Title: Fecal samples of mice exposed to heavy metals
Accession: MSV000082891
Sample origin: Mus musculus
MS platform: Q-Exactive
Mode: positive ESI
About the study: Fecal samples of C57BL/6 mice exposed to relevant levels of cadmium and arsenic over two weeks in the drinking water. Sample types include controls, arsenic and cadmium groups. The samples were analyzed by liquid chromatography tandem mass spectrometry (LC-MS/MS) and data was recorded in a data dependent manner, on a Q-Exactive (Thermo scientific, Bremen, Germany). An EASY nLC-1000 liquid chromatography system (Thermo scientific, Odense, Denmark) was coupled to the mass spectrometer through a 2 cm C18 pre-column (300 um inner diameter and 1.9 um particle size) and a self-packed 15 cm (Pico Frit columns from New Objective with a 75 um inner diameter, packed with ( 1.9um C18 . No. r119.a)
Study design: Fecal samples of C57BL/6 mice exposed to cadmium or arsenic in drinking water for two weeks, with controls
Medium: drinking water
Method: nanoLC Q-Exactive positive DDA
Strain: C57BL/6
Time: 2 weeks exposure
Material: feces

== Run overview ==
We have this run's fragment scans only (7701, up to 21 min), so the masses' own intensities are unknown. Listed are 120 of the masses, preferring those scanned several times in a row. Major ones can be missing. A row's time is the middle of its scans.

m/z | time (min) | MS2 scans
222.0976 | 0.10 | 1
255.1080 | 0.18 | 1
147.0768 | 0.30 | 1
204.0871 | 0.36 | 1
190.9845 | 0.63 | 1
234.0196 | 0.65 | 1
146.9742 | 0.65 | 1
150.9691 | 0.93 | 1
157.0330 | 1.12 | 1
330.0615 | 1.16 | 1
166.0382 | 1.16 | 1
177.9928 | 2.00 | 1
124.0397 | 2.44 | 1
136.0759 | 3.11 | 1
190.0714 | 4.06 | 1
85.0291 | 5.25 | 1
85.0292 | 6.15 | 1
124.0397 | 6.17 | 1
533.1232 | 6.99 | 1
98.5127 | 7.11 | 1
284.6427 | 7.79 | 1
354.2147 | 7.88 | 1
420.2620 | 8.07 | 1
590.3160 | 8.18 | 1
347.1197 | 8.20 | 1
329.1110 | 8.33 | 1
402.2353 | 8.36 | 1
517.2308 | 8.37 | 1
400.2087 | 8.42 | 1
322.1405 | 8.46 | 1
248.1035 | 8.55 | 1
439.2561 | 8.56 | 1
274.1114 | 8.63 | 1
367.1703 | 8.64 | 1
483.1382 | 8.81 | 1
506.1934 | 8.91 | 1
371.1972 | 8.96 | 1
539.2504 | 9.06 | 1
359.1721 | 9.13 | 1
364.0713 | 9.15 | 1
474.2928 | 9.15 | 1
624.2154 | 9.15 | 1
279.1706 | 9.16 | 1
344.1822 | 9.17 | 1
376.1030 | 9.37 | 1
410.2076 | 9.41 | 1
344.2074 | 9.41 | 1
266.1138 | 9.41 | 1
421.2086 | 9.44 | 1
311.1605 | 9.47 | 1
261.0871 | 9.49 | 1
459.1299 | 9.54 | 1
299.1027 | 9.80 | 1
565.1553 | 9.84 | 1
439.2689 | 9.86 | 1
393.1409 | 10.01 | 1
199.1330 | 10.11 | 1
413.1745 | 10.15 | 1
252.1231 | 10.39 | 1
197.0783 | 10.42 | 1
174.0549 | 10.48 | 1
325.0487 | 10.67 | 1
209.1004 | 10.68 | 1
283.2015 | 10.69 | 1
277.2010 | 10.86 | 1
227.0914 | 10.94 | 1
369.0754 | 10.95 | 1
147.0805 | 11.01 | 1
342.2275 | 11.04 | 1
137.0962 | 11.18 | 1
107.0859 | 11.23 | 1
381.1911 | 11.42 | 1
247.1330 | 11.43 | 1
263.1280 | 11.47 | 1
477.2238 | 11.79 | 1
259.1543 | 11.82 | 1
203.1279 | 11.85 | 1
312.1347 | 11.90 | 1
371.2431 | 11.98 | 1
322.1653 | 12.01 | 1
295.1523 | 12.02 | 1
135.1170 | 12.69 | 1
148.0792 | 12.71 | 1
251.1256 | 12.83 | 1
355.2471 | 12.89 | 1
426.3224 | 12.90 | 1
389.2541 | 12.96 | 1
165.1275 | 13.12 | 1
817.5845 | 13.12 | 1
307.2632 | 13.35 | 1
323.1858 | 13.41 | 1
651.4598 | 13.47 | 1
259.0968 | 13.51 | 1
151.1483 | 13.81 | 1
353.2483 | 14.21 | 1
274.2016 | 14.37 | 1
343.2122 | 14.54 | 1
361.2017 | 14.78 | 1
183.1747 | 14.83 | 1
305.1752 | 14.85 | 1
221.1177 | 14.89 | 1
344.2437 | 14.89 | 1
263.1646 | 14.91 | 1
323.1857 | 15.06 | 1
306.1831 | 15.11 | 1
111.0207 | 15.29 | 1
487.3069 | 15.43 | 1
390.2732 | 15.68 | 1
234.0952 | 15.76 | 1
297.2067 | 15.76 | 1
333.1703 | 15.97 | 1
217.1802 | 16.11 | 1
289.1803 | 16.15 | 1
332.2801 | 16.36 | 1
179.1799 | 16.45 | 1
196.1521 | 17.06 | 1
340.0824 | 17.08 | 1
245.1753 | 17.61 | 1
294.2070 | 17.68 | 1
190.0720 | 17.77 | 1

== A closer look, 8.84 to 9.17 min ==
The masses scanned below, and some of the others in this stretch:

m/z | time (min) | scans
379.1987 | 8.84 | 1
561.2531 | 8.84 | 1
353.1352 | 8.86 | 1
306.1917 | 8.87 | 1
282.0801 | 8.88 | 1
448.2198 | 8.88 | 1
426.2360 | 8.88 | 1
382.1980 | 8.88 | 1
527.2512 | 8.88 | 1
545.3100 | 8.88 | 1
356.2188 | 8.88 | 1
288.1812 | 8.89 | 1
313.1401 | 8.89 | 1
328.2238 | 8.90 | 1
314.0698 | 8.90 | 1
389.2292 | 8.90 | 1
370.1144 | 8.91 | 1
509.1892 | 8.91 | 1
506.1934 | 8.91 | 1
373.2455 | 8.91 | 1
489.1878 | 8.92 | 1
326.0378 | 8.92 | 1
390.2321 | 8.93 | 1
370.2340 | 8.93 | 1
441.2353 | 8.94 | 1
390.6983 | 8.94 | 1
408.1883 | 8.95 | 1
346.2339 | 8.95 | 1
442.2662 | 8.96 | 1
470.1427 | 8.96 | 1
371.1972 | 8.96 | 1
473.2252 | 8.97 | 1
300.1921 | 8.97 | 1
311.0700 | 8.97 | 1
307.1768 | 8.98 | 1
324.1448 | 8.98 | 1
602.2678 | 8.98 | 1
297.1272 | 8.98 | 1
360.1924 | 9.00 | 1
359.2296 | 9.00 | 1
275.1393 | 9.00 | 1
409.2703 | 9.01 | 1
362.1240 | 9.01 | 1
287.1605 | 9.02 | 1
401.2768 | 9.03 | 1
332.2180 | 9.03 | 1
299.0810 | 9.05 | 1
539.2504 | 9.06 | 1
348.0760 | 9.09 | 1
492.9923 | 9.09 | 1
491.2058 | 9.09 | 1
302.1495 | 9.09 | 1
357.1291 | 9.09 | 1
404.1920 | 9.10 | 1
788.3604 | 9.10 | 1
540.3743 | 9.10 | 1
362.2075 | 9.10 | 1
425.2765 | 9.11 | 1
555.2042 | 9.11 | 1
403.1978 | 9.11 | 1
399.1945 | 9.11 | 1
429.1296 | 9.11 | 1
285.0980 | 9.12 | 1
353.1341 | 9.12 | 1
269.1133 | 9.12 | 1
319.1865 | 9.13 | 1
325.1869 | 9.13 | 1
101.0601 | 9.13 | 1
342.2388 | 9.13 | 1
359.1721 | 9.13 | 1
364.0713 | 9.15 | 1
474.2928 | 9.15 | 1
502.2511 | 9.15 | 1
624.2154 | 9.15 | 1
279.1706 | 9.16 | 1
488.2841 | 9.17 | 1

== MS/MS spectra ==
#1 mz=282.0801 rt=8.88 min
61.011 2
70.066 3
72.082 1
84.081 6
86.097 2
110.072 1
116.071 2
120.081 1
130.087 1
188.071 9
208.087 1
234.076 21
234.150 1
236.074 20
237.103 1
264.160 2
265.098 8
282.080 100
Ion formula probably C13H16NO4S+. Estimated probability 0.58.
Annotated peaks: 61.011: C2H5S+ | 70.066: C4H8N+ | 72.082: C4H10N+ | 84.081: C5H10N+ (C8H6O4S lost) | 86.097: C5H12N+ (C8H4O4S lost) | 116.071: C5H10NO2+ (C8H6O2S lost) | 120.081: C8H10N+ (C5H6O4S lost) | 130.087: C6H12NO2+ (C7H4O2S lost) | 188.071: C11H10NO2+ (C2H6O2S lost) | 234.076: C12H12NO4+ (CH4S lost) | 236.074: C12H14NO2S+ (CH2O2 lost) | 282.080: precursor

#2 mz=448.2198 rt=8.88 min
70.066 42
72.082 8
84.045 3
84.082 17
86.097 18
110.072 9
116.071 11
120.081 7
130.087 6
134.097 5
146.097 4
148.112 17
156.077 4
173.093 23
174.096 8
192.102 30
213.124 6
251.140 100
Ion formula probably C21H30N5O6+. Estimated probability 0.63.
Annotated peaks: 70.066: C4H8N+ | 72.082: C4H10N+ | 84.082: C5H10N+ | 86.097: C5H12N+ | 110.072: C5H8N3+ | 116.071: C5H10NO2+ | 120.081: C8H10N+ | 130.087: C6H12NO2+ | 134.097: C9H12N+ | 148.112: C10H14N+ | 156.077: C6H10N3O2+ | 173.093: C7H13N2O3+ | 192.102: C11H14NO2+ | 213.124: C10H17N2O3+ | 251.140: C13H19N2O3+ (C8H11N3O3 lost)

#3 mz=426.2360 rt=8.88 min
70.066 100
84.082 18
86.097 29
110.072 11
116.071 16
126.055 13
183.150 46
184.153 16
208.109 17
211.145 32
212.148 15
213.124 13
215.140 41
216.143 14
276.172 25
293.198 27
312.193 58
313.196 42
Ion formula probably C19H32N5O6+. Another ion of the same compound would help confirm this. Estimated probability 0.59.
Annotated peaks: 70.066: C4H8N+ | 84.082: C5H10N+ | 86.097: C5H12N+ | 110.072: C5H8N3+ | 116.071: C5H10NO2+ | 126.055: C6H8NO2+ | 183.150: C10H19N2O+ | 208.109: C10H14N3O2+ | 211.145: C11H19N2O2+ | 213.124: C10H17N2O3+ | 215.140: C10H19N2O3+ | 276.172: C15H22N3O2+ (C4H10N2O4 lost) | 312.193: C15H26N3O4+ (C4H6N2O2 lost)

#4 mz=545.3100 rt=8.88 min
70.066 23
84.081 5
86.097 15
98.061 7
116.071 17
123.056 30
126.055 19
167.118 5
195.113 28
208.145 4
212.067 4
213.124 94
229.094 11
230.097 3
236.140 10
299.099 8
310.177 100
Ion formula probably C27H41N6O6+. Estimated probability 0.64.
Annotated peaks: 70.066: C4H8N+ | 84.081: C5H10N+ | 86.097: C5H12N+ | 98.061: C5H8NO+ | 116.071: C5H10NO2+ | 123.056: C6H7N2O+ | 126.055: C6H8NO2+ | 167.118: C9H15N2O+ | 195.113: C10H15N2O2+ | 213.124: C10H17N2O3+ | 229.094: C8H13N4O4+ | 236.140: C12H18N3O2+ | 299.099: C11H15N4O6+ | 310.177: C15H24N3O4+

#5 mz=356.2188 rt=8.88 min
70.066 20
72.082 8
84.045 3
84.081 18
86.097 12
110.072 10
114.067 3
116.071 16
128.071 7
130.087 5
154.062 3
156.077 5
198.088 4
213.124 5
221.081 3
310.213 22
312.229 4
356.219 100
Ion formula probably C17H30N3O5+. Estimated probability 0.61.
Annotated peaks: 70.066: C4H8N+ | 72.082: C4H10N+ | 84.045: C4H6NO+ | 84.081: C5H10N+ | 86.097: C5H12N+ | 110.072: C5H8N3+ | 114.067: C4H8N3O+ | 116.071: C5H10NO2+ | 128.071: C6H10NO2+ | 130.087: C6H12NO2+ | 154.062: C6H8N3O2+ | 156.077: C6H10N3O2+ | 198.088: C8H12N3O3+ (C9H18O2 lost) | 213.124: C10H17N2O3+ (C7H13NO2 lost) | 310.213: C16H28N3O3+ (CH2O2 lost) | 312.229: C16H30N3O3+ (CO2 lost) | 356.219: precursor

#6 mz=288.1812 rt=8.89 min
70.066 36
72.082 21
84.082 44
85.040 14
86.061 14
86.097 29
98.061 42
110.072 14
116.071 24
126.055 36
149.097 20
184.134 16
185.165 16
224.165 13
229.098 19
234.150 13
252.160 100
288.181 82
Likely formula C14H25NO5 ([M+H]+, ion C14H26NO5+). Estimated probability 0.87.
Annotated peaks: 70.066: C4H8N+ | 72.082: C4H10N+ | 84.082: C5H10N+ | 86.061: C4H8NO+ | 86.097: C5H12N+ | 98.061: C5H8NO+ (C9H18O4 lost) | 116.071: C5H10NO2+ (C9H16O3 lost) | 126.055: C6H8NO2+ (C8H18O3 lost) | 149.097: C10H13O+ | 184.134: C10H18NO2+ (C4H8O3 lost) | 224.165: C13H22NO2+ (CH2O2 + H2O lost) | 234.150: C14H20NO2+ (3 H2O lost) | 252.160: C14H22NO3+ (2 H2O lost) | 288.181: precursor

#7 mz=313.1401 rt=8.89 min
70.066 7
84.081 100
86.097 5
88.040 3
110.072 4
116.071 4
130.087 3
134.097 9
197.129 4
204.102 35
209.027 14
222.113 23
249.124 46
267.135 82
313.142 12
Ion formula probably C14H21N2O6+. Estimated probability 0.58.
Annotated peaks: 70.066: C4H8N+ | 84.081: C5H10N+ | 86.097: C5H12N+ | 116.071: C5H10NO2+ (C9H11NO4 lost) | 134.097: C9H12N+ (C5H9NO6 lost) | 197.129: C10H17N2O2+ (C4H4O4 lost) | 204.102: C12H14NO2+ (C2H7NO4 lost) | 222.113: C12H16NO3+ (C2H5NO3 lost) | 249.124: C13H17N2O3+ (CH2O2 + H2O lost) | 267.135: C13H19N2O4+ (CH2O2 lost) | 313.142: precursor
Possible structures for C14H17NO6 [M+NH4]+ (probability): 2-[[(1R)-1-carboxy-2-phenylethyl]amino]pentanedioic acid, O=C(O)CCC(NC(Cc1ccccc1)C(=O)O)C(=O)O, p=12% | something else, p=88%

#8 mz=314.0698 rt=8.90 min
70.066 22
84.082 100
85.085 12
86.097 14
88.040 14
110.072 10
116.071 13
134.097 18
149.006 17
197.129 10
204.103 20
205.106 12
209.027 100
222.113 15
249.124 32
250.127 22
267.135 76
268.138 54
Likely formula C13H15NO6S ([M+H]+, ion C13H16NO6S+). Estimated probability 0.80.
Annotated peaks: 70.066: C4H8N+ | 84.082: C5H10N+ | 86.097: C5H12N+ | 88.040: C3H6NO2+ | 116.071: C5H10NO2+ (C8H6O4S lost) | 134.097: C9H12N+ (C4H4O6S lost) | 149.006: C8H5OS+ (C5H11NO5 lost) | 204.103: C12H14NO2+ (CH2O4S lost) | 209.027: C10H9O3S+ (C3H7NO3 lost) | 222.113: C12H16NO3+ (CO3S lost)

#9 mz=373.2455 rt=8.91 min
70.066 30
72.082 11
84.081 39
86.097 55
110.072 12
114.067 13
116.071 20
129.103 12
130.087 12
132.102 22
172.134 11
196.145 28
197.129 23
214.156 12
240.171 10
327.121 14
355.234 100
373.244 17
[M+H]+ of C17H32N4O5; a weak lead is Gln-Leu-Ile, CCC(C)C(NC(=O)C(CC(C)C)NC(=O)C(N)CCC(N)=O)C(=O)O or something close to it. Estimated probability 0.52.
Annotated peaks: 70.066: C4H8N+ | 72.082: C4H10N+ | 84.081: C5H10N+ | 86.097: C5H12N+ | 110.072: C5H8N3+ | 114.067: C4H8N3O+ | 116.071: C5H10NO2+ | 129.103: C6H13N2O+ | 130.087: C6H12NO2+ | 132.102: C6H14NO2+ | 172.134: C9H18NO2+ | 196.145: C10H18N3O+ (C7H15NO4 lost) | 197.129: C10H17N2O2+ (C7H16N2O3 lost) | 214.156: C10H20N3O2+ (C7H13NO3 lost) | 240.171: C12H22N3O2+ (C5H11NO3 lost) | 355.234: C17H31N4O4+ (H2O lost) | 373.244: precursor

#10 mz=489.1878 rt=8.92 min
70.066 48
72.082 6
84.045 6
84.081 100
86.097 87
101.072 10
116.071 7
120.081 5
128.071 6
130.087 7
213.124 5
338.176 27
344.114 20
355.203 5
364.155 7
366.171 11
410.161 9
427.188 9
Small ions: 116.071 C5H10NO2+, 101.072 C4H9N2O+, 86.097 C5H12N+, 84.081 C5H10N+, 84.045 C4H6NO+, 72.082 C4H10N+, 70.066 C4H8N+. Possible markers: 86.097 (leucine or isoleucine immonium), 84.081 (lysine or pipecolate immonium), 70.066 (proline immonium). Tentative formulas, best first: C24H29N2O9+ 0.34. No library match.

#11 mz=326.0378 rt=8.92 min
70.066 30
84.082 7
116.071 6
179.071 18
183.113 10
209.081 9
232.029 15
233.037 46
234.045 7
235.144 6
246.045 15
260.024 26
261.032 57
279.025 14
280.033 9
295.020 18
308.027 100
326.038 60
Likely Urothion, CSc1c(C(O)CO)sc2nc3nc(N)[nH]c(=O)c3nc12 (C11H11N5O3S2, [M+H]+). Estimated probability 0.76. Class: Pteridines and derivatives.
Annotated peaks: 70.066: C4H8N+ | 232.029: C9H6N5OS+ (C2H6O2S lost) | 233.037: C9H7N5OS+• | 234.045: C9H8N5OS+ (C2H4O2S lost) | 246.045: C10H8N5OS+ (CH4O2S lost) | 260.024: C10H6N5O2S+ | 261.032: C10H7N5O2S+• | 279.025: C10H9N5OS2+• | 280.033: C10H10N5OS2+ (CH2O2 lost) | 295.020: C10H9N5O2S2+• | 308.027: C11H10N5O2S2+ (H2O lost) | 326.038: precursor
Possible structures for C11H11N5O3S2 [M+H]+ (probability): Urothion, CSc1c(C(O)CO)sc2nc3nc(N)[nH]c(=O)c3nc12, p=76% | something else, p=24%

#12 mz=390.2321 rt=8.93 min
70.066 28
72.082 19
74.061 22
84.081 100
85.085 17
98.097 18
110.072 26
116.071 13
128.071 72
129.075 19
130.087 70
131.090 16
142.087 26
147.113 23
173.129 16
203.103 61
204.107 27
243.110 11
Likely formula C18H32N2O7 ([M+H]+, ion C18H33N2O7+). Estimated probability 0.83. Class: Carboxylic acids and derivatives. The selected precursor is its M+1 isotope peak.

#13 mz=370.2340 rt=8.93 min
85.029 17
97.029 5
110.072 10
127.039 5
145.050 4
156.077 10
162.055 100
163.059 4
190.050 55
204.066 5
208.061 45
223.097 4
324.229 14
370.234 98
Ion formula probably C18H32N3O5+. A better scan would help confirm this. Estimated probability 0.65.
Annotated peaks: 85.029: C4H5O2+ | 97.029: C5H5O2+ | 110.072: C5H8N3+ | 127.039: C6H7O3+ | 145.050: C6H9O4+ | 156.077: C6H10N3O2+ | 162.055: C9H8NO2+ | 190.050: C10H8NO3+ | 324.229: C17H30N3O3+ (CH2O2 lost) | 370.234: precursor

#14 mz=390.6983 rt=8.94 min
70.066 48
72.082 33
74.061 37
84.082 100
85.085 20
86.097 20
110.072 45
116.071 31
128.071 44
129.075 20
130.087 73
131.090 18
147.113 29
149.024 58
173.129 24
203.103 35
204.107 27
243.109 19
Small ions: 147.113 C6H15N2O2+, 116.071 C5H10NO2+, 86.097 C5H12N+, 84.082 C5H10N+, 74.061 C3H8NO+, 72.082 C4H10N+, 70.066 C4H8N+. Possible markers: 86.097 (leucine or isoleucine immonium), 84.082 (lysine or pipecolate immonium), 70.066 (proline immonium). No formula scored well. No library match.

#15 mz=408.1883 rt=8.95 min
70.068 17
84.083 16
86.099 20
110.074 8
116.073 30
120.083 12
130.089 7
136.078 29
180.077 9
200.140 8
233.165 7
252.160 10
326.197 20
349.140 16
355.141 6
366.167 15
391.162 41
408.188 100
Ion formula probably C18H26N5O6+. Estimated probability 0.73.
Annotated peaks: 180.077: C8H10N3O2+ | 200.140: C9H18N3O2+ | 233.165: C14H21N2O+ (C4H5N3O5 lost) | 252.160: C14H22NO3+ (C4H4N4O3 lost) | 326.197: C15H26N4O4+• | 349.140: C17H21N2O6+ (CH5N3 lost) | 355.141: C18H19N4O4+ (2 H2O + NH3 lost) | 366.167: C17H24N3O6+ (CH2N2 lost) | 391.162: C18H23N4O6+ (NH3 lost) | 408.188: precursor

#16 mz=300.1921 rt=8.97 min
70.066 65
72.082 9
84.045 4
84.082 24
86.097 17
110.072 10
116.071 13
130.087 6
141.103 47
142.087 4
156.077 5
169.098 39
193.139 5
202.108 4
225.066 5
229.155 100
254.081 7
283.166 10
[M+H]+ of C14H25N3O4; a weak lead is Ala-Pro-Ile, CCC(C)C(NC(=O)C1CCCN1C(=O)C(C)N)C(=O)O or something close to it. Estimated probability 0.53.
Annotated peaks: 70.066: C4H8N+ | 72.082: C4H10N+ | 84.045: C4H6NO+ | 84.082: C5H10N+ | 86.097: C5H12N+ | 110.072: C5H8N3+ (C9H18O4 lost) | 116.071: C5H10NO2+ (C9H16N2O2 lost) | 130.087: C6H12NO2+ (C8H14N2O2 lost) | 141.103: C7H13N2O+ (C7H13NO3 lost) | 156.077: C6H10N3O2+ (C8H16O2 lost) | 169.098: C8H13N2O2+ (C6H13NO2 lost) | 202.108: C9H16NO4+ (C5H10N2 lost) | 229.155: C11H21N2O3+ (C3H5NO lost) | 283.166: C14H23N2O4+ (NH3 lost)
Possible structures for C14H25N3O4 [M+H]+ (probability): Ala-Pro-Ile, CCC(C)C(NC(=O)C1CCCN1C(=O)C(C)N)C(=O)O, p=48% | Ala-Pro-Leu, CC(C)CC(NC(=O)C1CCCN1C(=O)C(C)N)C(=O)O, p=12% | something else, p=40%

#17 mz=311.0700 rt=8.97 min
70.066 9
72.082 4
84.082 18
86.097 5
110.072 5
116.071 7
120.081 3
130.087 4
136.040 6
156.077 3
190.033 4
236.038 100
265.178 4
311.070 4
Neutral losses: C2H5NO2 to 236.038. Small ions: 116.071 C5H10NO2+, 86.097 C5H12N+, 84.082 C5H10N+, 70.066 C4H8N+. Possible markers: 84.082 (lysine or pipecolate immonium). No formula scored well. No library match.

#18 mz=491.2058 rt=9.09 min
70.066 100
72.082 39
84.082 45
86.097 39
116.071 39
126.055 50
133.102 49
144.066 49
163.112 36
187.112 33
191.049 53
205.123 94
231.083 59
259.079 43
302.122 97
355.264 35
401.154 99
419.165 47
Small ions: 144.066 C6H10NO3+, 133.102 C10H13+, 116.071 C5H10NO2+, 86.097 C5H12N+, 84.082 C5H10N+, 72.082 C4H10N+, 70.066 C4H8N+. Possible markers: 86.097 (leucine or isoleucine immonium), 84.082 (lysine or pipecolate immonium), 70.066 (proline immonium). No formula scored well. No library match.

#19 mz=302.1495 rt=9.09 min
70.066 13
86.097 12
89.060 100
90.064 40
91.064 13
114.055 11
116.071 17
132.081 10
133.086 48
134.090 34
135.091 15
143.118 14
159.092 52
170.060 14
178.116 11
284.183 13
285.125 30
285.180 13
[M+H]+ of C16H19N3O3; probably trp-pro, NC(Cc1c[nH]c2ccccc12)C(=O)N1CCCC1C(=O)O or a near isomer. Estimated probability 0.70. Class: Carboxylic acids and derivatives. A better scan would help confirm this.
Annotated peaks: 70.066: C4H8N+ | 86.097: C5H12N+ | 114.055: C5H8NO2+ (C11H12N2O lost) | 116.071: C5H10NO2+ (C11H10N2O lost) | 132.081: C9H10N+ (C7H10N2O3 lost) | 143.118: C7H15N2O+ (C9H5NO2 lost) | 159.092: C10H11N2+ (C6H9NO3 lost) | 170.060: C11H8NO+ (C5H12N2O2 lost) | 285.125: C16H17N2O3+ (NH3 lost)

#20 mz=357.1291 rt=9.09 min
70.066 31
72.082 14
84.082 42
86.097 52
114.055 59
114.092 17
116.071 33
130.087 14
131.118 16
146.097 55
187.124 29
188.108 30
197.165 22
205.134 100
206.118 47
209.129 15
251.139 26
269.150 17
Small ions: 146.097 C10H12N+, 116.071 C5H10NO2+, 114.055 C5H8NO2+, 86.097 C5H12N+, 84.082 C5H10N+, 72.082 C4H10N+, 70.066 C4H8N+. Possible markers: 86.097 (leucine or isoleucine immonium), 84.082 (lysine or pipecolate immonium), 70.066 (proline immonium). Tentative formulas, best first: C15H21N2O8+ 0.45. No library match.

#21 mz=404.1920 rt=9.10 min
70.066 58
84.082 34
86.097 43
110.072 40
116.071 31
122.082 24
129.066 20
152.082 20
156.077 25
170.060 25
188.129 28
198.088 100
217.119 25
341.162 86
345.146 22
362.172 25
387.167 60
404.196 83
Neutral losses: NH3 to 387.167. Small ions: 156.077 C6H10N3O2+, 152.082 C7H10N3O+, 129.066 C5H9N2O2+, 122.082 C4H12NO3+, 116.071 C5H10NO2+, 86.097 C5H12N+, 84.082 C5H10N+, 70.066 C4H8N+. Possible markers: 86.097 (leucine or isoleucine immonium), 84.082 (lysine or pipecolate immonium), 70.066 (proline immonium). Tentative formulas, best first: C19H26N5O5+ 0.14. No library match.

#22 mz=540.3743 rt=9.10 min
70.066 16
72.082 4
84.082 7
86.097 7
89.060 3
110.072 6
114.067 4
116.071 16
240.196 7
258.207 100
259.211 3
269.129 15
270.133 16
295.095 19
Small ions: 116.071 C5H10NO2+, 86.097 C5H12N+, 84.082 C5H10N+, 70.066 C4H8N+. Possible markers: 70.066 (proline immonium). No formula scored well. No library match.

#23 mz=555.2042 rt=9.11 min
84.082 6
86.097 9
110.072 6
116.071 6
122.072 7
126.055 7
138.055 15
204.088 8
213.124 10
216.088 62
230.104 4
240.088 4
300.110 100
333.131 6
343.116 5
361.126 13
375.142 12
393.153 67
Neutral losses: C6H10O5 to 393.153, C6H12O6 to 375.142. Tentative formulas, best first: C21H35N2O15+ 0.69. Assuming C21H35N2O15+: assigned ions: 393.153 C15H25N2O10+, 375.142 C15H23N2O9+, 361.126 C14H21N2O9+, 343.116 C14H19N2O8+, 333.131 C13H21N2O8+, 300.110 C13H18NO7+, 230.104 C10H16NO5+, 216.088 C9H14NO5+, 213.124 C10H17N2O3+, 204.088 C8H14NO5+, 138.055 C7H8NO2+, 126.055 C6H8NO2+, 116.071 C5H10NO2+, 86.097 C5H12N+, 84.082 C5H10N+. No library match.

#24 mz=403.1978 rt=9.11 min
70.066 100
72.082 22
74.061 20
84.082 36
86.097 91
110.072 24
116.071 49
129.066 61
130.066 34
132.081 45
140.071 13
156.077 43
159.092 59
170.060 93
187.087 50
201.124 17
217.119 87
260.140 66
[M+H]+ of C20H26N4O5; a weak lead is CC(O)C(NC(=O)C(N)Cc1c[nH]c2ccccc12)C(=O)N1CCCC1C(=O)O or something close to it. Estimated probability 0.52. Class: Carboxylic acids and derivatives.
Annotated peaks: 70.066: C4H8N+ | 72.082: C4H10N+ | 74.061: C3H8NO+ | 84.082: C5H10N+ | 86.097: C5H12N+ | 110.072: C5H8N3+ | 116.071: C5H10NO2+ | 129.066: C5H9N2O2+ | 130.066: C9H8N+ | 132.081: C9H10N+ | 140.071: C7H10NO2+ | 156.077: C6H10N3O2+ | 159.092: C10H11N2+ | 170.060: C11H8NO+ | 187.087: C11H11N2O+ | 201.124: C9H17N2O3+ | 217.119: C9H17N2O4+ (C11H10N2O lost) | 260.140: C14H18N3O2+ (C6H9NO3 lost)
Possible structures for C20H26N4O5 [M+H]+ (probability): CC(O)C(NC(=O)C(N)Cc1c[nH]c2ccccc12)C(=O)N1CCCC1C(=O)O, p=39% | CC(O)C(NC(=O)C1CCCN1C(=O)C(N)Cc1c[nH]c2ccccc12)C(=O)O, p=4% | CC(O)C(NC(=O)C(Cc1c[nH]c2ccccc12)NC(=O)C1CCCN1)C(=O)O, p=4% | something else, p=53%

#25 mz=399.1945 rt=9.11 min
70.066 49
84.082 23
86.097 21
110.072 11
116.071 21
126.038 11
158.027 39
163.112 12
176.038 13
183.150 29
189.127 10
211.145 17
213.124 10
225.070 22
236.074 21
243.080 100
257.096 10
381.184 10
Small ions: 116.071 C5H10NO2+, 86.097 C5H12N+, 84.082 C5H10N+, 70.066 C4H8N+. Possible markers: 86.097 (leucine or isoleucine immonium), 84.082 (lysine or pipecolate immonium), 70.066 (proline immonium). Tentative formulas, best first: C19H31N2O5S+ 0.16. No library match.

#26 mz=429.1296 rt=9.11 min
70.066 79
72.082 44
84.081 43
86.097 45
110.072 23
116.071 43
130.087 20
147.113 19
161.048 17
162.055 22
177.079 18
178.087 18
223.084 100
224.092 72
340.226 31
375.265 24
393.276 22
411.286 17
Small ions: 147.113 C6H15N2O2+, 116.071 C5H10NO2+, 86.097 C5H12N+, 84.081 C5H10N+, 72.082 C4H10N+, 70.066 C4H8N+. Possible markers: 86.097 (leucine or isoleucine immonium), 84.081 (lysine or pipecolate immonium), 70.066 (proline immonium). Tentative formulas, best first: C21H21N2O8+ 0.37. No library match.

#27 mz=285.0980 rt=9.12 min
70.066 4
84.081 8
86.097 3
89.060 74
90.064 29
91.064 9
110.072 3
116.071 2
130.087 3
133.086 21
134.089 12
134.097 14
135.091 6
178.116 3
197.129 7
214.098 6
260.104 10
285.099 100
Small ions: 134.097 C9H12N+, 89.060 C4H9O2+, 84.081 C5H10N+, 70.066 C4H8N+. Possible markers: 89.060 (polyethylene glycol unit). No formula scored well. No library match.

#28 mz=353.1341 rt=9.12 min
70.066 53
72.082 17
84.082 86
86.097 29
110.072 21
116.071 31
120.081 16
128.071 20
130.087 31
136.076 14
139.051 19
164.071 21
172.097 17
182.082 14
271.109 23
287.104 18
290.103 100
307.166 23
Ion formula probably C16H21N2O7+. A better scan would help confirm this. Estimated probability 0.89.
Annotated peaks: 70.066: C4H8N+ | 72.082: C4H10N+ | 84.082: C5H10N+ | 86.097: C5H12N+ | 116.071: C5H10NO2+ | 120.081: C8H10N+ | 128.071: C6H10NO2+ | 130.087: C6H12NO2+ | 136.076: C8H10NO+ | 139.051: C6H7N2O2+ | 164.071: C9H10NO2+ (C7H11NO5 lost) | 172.097: C8H14NO3+ (C8H7NO4 lost) | 182.082: C9H12NO3+ (C7H9NO4 lost) | 271.109: C15H15N2O3+ | 287.104: C15H15N2O4+ | 290.103: C15H16NO5+ (CH5NO2 lost)

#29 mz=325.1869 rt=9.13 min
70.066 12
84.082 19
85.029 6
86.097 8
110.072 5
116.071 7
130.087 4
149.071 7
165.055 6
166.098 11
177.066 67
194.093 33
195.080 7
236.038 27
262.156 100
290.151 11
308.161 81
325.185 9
Likely formula C15H24N4O4 ([M+H]+, ion C15H25N4O4+). Estimated probability 0.84. Class: Carboxylic acids and derivatives. A better scan would help confirm this.
Annotated peaks: 70.066: C4H8N+ | 84.082: C5H10N+ | 85.029: C4H5O2+ | 86.097: C5H12N+ | 110.072: C5H8N3+ | 116.071: C5H10NO2+ | 130.087: C6H12NO2+ (C9H13N3O2 lost) | 149.071: C8H9N2O+ (C7H16N2O3 lost) | 165.055: C9H9O3+ (C6H16N4O lost) | 166.098: C8H12N3O+ (C7H13NO3 lost) | 177.066: C9H9N2O2+ (C6H16N2O2 lost) | 194.093: C9H12N3O2+ (C6H13NO2 lost) | 262.156: C14H20N3O2+ (CH5NO2 lost) | 290.151: C15H20N3O3+ (H2O + NH3 lost) | 308.161: C15H22N3O4+ (NH3 lost)
Possible structures for C15H24N4O4 [M+H]+ (probability): CC(C)Cc1cc(C(=O)NC(CCCCN)C(=O)O)nc(=O)[nH]1 (in silico), p=10% | something else, p=90%

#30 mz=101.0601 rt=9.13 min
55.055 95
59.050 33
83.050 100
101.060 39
Composition C5H9O2+; not identified further. Estimated probability 1.00. Class: Lactones. May be an in-source fragment.
Annotated peaks: 55.055: C4H7+ (CH2O2 lost) | 59.050: C3H7O+ (C2H2O lost) | 83.050: C5H7O+ (H2O lost) | 101.060: precursor

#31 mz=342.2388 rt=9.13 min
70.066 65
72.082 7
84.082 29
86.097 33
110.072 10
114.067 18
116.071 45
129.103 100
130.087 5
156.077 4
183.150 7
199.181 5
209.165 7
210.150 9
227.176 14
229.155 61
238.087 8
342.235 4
Likely formula C17H31N3O4 ([M+H]+, ion C17H32N3O4+). Estimated probability 0.95.
Annotated peaks: 70.066: C4H8N+ | 72.082: C4H10N+ | 84.082: C5H10N+ | 86.097: C5H12N+ | 110.072: C5H8N3+ | 114.067: C4H8N3O+ | 116.071: C5H10NO2+ | 129.103: C6H13N2O+ | 130.087: C6H12NO2+ | 183.150: C10H19N2O+ (C7H13NO3 lost) | 199.181: C11H23N2O+ (C6H9NO3 lost) | 209.165: C12H21N2O+ (C5H11NO3 lost) | 210.150: C12H20NO2+ (C5H12N2O2 lost) | 227.176: C12H23N2O2+ (C5H9NO2 lost) | 229.155: C11H21N2O3+ (C6H11NO lost)
Possible structures for C17H31N3O4 [M+H]+ (probability): diprotin A, CCC(C)C(N)C(=O)N1CCCC1C(=O)NC(C(=O)O)C(C)CC, p=13% | Ile-Leu-Pro, CCC(C)C(N)C(=O)NC(CC(C)C)C(=O)N1CCCC1C(=O)O, p=5% | Ile-Ile-Pro, CCC(C)C(N)C(=O)NC(C(=O)N1CCCC1C(=O)O)C(C)CC, p=4% | something else, p=78%

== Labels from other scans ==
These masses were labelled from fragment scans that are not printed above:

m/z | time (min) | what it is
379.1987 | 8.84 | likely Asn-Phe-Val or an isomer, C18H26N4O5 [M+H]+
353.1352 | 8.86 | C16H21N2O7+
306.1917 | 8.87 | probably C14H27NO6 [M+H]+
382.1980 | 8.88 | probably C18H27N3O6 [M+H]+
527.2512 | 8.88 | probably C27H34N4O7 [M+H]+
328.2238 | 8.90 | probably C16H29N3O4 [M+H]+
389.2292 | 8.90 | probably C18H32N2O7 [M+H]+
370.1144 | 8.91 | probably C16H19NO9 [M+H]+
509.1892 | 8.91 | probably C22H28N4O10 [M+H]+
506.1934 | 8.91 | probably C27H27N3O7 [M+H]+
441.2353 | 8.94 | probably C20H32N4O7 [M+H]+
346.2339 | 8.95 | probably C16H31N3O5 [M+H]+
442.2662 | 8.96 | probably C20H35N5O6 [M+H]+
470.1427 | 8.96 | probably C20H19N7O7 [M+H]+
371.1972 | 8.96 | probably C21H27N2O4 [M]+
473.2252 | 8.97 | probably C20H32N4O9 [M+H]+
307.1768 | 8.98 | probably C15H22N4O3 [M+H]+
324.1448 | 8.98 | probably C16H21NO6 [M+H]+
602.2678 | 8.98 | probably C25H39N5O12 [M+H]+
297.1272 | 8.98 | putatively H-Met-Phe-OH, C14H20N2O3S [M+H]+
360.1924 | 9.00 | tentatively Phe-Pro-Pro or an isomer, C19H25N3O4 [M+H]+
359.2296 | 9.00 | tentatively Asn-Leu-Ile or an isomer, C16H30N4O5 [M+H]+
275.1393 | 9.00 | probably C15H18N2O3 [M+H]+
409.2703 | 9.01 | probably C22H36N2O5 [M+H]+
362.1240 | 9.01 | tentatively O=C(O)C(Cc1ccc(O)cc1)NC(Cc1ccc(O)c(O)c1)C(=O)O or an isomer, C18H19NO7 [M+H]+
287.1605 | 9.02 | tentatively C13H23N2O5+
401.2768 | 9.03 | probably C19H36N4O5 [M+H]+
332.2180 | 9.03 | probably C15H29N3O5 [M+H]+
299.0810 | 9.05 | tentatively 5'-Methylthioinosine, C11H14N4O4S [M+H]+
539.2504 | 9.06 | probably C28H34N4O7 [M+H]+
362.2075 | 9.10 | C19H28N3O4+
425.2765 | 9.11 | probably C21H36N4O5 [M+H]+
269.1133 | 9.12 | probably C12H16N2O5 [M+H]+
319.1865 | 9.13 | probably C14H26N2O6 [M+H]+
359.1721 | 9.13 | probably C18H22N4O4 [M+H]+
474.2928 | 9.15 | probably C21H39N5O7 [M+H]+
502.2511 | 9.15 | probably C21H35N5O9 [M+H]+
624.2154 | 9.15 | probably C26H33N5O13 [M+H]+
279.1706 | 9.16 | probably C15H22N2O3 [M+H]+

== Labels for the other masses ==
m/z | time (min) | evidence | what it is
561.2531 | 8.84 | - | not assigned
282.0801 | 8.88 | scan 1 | tentatively C13H16NO4S+
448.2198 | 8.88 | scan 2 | tentatively C21H30N5O6+
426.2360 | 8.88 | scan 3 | tentatively C19H32N5O6+
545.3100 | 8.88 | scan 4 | tentatively C27H41N6O6+
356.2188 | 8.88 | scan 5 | tentatively C17H30N3O5+
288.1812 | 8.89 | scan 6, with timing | probably [M+H-H2O]+ of the molecule that gives 306.1917 (C14H27NO6)
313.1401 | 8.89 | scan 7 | tentatively C14H21N2O6+
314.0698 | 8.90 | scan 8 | probably C13H15NO6S [M+H]+
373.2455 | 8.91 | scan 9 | tentatively Gln-Leu-Ile or an isomer, C17H32N4O5 [M+H]+
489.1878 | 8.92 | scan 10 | not assigned
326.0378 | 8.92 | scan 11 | likely Urothion, C11H11N5O3S2 [M+H]+
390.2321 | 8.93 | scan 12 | perhaps an isotope peak of C18H33N2O7+
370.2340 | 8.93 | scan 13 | tentatively C18H32N3O5+
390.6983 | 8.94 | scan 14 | not assigned
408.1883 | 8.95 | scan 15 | tentatively C18H26N5O6+
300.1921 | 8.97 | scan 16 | tentatively Ala-Pro-Ile or an isomer, C14H25N3O4 [M+H]+
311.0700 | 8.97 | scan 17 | not assigned
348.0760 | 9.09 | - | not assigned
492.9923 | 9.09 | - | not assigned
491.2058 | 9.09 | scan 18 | not assigned
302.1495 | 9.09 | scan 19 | likely trp-pro or an isomer, C16H19N3O3 [M+H]+
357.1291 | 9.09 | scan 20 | not assigned
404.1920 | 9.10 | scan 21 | not assigned
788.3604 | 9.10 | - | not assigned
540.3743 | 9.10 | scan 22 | not assigned
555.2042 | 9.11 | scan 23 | not assigned
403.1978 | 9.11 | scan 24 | tentatively CC(O)C(NC(=O)C(N)Cc1c[nH]c2ccccc12)C(=O)N1CCCC1C(=O)O or an isomer, C20H26N4O5 [M+H]+
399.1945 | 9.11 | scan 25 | not assigned
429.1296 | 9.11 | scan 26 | not assigned
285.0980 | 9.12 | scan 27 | not assigned
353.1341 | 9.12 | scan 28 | tentatively C16H21N2O7+
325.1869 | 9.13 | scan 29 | probably C15H24N4O4 [M+H]+
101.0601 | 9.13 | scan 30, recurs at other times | C5H9O2+ (perhaps background, or a peak's tail)
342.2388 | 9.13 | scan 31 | probably C17H31N3O4 [M+H]+
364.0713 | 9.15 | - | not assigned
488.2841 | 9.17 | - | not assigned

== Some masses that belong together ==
- At 8.87 min, 2 masses probably come from one molecule, C14H27NO6: 306.1917 [M+H]+ and 288.1812 [M+H-H2O]+.